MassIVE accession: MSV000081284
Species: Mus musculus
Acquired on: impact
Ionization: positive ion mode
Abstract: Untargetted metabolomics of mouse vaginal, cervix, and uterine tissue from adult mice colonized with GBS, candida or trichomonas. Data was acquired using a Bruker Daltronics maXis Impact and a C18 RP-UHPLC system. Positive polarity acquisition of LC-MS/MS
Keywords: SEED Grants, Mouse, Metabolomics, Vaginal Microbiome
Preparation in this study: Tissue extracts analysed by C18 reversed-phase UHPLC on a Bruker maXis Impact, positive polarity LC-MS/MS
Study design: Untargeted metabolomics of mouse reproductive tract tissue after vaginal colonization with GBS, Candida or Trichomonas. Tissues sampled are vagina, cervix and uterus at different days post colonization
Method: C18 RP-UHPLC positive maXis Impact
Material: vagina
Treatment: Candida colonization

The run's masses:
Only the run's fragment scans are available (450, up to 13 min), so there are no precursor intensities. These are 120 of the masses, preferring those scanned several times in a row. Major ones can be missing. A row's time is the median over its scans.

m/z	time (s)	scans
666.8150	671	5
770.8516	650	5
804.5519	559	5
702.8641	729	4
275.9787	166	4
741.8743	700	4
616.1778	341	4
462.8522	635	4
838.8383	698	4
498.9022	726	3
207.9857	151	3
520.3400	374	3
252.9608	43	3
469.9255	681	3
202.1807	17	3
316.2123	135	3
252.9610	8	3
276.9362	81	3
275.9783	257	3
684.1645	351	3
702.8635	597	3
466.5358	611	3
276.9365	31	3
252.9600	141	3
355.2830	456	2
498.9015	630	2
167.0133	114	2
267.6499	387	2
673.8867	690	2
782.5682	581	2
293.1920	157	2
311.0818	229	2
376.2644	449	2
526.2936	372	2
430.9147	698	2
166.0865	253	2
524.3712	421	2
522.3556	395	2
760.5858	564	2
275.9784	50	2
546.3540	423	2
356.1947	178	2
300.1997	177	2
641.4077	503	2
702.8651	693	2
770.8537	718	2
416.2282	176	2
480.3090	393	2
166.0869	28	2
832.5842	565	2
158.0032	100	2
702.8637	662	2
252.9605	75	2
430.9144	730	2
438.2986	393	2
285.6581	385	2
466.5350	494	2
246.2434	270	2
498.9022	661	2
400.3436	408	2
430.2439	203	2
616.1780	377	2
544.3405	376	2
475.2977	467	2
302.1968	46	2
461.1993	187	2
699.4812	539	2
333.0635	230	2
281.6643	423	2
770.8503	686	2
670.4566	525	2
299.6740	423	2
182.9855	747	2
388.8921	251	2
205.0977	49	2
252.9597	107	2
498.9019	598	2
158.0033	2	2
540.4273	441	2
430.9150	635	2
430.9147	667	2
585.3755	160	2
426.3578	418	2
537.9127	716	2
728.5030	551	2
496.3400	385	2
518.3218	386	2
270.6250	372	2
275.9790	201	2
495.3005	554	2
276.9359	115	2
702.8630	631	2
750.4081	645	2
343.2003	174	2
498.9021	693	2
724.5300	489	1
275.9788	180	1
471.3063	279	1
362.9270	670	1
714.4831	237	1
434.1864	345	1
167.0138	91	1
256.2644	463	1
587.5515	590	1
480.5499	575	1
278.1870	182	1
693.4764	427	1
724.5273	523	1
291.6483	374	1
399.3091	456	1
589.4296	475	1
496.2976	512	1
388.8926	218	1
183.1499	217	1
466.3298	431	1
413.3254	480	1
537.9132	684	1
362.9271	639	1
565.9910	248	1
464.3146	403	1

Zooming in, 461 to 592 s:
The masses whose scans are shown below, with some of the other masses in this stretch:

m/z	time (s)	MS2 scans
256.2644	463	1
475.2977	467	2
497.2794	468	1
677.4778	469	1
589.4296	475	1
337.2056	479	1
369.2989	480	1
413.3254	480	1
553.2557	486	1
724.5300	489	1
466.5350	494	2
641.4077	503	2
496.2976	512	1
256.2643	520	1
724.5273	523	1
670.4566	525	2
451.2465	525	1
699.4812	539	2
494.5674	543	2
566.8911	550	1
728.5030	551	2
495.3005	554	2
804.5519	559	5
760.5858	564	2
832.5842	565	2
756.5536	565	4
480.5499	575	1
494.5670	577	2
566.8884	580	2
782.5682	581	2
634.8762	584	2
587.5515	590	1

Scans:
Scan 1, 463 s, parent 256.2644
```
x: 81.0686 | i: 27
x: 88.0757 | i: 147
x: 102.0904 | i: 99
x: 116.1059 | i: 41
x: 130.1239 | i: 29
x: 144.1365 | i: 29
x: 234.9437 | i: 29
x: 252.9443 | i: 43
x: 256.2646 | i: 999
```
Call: The ion is C16H34NO+. A better scan would help confirm this.

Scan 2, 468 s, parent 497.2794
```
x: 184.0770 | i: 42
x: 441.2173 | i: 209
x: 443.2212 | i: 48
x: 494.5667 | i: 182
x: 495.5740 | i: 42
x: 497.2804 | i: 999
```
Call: Best ion formula, uncertain: C24H41N4O5S+. A better scan would help confirm this.

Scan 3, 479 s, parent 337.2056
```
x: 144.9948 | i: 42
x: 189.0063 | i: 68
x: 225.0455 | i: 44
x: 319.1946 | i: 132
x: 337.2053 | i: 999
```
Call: Best ion formula, uncertain: C19H30ClN2O+. A better scan would help confirm this.

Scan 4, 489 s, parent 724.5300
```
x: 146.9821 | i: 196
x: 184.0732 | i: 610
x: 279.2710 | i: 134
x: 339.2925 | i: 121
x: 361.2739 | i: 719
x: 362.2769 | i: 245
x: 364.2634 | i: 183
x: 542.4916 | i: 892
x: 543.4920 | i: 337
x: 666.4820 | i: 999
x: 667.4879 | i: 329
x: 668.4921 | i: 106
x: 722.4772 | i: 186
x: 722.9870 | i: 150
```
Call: The ion is C41H75NO7P+.

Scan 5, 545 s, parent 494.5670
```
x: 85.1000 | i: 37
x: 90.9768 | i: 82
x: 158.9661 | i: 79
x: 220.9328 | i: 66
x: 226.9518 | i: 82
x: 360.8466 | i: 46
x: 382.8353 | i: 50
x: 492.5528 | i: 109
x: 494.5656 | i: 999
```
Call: Likely inorganic or metal-containing ion. Estimated probability 0.80.

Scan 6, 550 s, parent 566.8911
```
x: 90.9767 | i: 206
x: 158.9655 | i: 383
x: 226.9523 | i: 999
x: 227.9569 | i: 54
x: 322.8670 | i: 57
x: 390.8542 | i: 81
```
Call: Likely salt cluster ion. Estimated probability 0.80.

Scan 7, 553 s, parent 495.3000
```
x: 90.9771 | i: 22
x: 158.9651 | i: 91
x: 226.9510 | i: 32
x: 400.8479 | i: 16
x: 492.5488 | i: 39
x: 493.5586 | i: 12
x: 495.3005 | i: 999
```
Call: The ion is C29H45NaO3P+. Another ion of the same compound would help confirm this.

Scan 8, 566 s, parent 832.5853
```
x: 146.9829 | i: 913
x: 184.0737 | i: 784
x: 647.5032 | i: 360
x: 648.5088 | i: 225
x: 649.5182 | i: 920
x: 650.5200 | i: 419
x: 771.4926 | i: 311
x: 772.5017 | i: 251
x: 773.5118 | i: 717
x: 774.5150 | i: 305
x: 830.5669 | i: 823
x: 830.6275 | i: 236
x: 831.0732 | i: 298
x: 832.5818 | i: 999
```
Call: Neutral losses: C3H9N to 773.5118.

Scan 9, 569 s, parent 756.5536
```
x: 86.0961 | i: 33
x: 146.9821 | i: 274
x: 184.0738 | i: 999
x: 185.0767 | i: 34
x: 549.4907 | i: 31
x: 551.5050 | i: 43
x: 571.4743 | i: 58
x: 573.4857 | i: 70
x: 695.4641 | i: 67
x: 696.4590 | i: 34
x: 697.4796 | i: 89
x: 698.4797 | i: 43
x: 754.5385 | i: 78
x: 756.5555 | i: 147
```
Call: Likely formula C42H78NO8P ([M+H]+, ion C42H79NO8P+). Estimated probability 0.87.
Peak assignments: 756.5555 C42H79NO8P+ (precursor); 698.4797 C38H69NO8P+ (C4H10 lost); 697.4796 C39H70O8P+ (C3H9N lost); 571.4743 C37H63O4+; 551.5050 C35H67O4+; 184.0738 C5H15NO4P+

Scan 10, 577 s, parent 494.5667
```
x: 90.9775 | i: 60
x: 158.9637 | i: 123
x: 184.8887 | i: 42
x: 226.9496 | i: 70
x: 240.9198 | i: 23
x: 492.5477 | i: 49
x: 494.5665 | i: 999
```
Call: Best ion formula, uncertain: C34H72N+. A better scan would help confirm this.

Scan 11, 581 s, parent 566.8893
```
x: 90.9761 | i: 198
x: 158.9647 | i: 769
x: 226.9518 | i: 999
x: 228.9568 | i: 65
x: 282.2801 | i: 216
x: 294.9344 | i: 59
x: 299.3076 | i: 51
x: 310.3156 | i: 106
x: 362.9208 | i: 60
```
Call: Likely salt cluster ion. Estimated probability 0.82.

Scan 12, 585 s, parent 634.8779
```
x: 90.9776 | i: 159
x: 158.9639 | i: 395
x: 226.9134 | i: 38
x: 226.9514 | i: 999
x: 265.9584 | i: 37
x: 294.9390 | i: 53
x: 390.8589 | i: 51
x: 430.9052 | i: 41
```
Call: Likely salt cluster ion. Estimated probability 0.80.

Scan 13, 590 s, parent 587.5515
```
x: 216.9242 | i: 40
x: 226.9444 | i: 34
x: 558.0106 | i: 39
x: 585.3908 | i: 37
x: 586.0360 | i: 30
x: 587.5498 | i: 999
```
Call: Likely inorganic or metal-containing ion. A better scan would help confirm this. Estimated probability 0.78.

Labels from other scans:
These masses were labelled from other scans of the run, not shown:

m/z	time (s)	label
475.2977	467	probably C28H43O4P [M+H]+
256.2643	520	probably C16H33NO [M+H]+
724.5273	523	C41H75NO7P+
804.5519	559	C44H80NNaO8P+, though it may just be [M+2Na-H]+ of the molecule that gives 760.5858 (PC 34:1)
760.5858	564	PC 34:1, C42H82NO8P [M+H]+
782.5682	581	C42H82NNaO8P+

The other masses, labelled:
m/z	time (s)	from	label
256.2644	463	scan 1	probably C16H34NO+
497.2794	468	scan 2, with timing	tentatively C24H41N4O5S+, though it may just be [M+Na]+ of the molecule that gives 475.2977 (C28H43O4P)
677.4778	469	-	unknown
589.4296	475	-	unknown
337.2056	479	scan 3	tentatively C19H30ClN2O+
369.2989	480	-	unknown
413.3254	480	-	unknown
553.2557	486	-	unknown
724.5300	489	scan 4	probably C41H75NO7P+
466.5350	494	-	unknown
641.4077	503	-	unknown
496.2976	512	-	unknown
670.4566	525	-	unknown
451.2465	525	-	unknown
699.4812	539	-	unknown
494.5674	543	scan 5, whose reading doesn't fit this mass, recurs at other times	unknown (perhaps background, or a peak's tail)
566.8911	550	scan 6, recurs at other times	probably a salt cluster ion (perhaps background, or a peak's tail)
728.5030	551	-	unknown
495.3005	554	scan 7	probably C29H45NaO3P+
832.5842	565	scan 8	unknown
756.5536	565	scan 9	probably C42H78NO8P [M+H]+
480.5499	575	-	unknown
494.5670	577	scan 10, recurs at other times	tentatively C34H72N+ (perhaps background, or a peak's tail)
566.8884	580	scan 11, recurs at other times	probably a salt cluster ion (perhaps background, or a peak's tail)
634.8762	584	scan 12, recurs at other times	probably a salt cluster ion (perhaps background, or a peak's tail)
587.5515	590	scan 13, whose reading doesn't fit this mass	unknown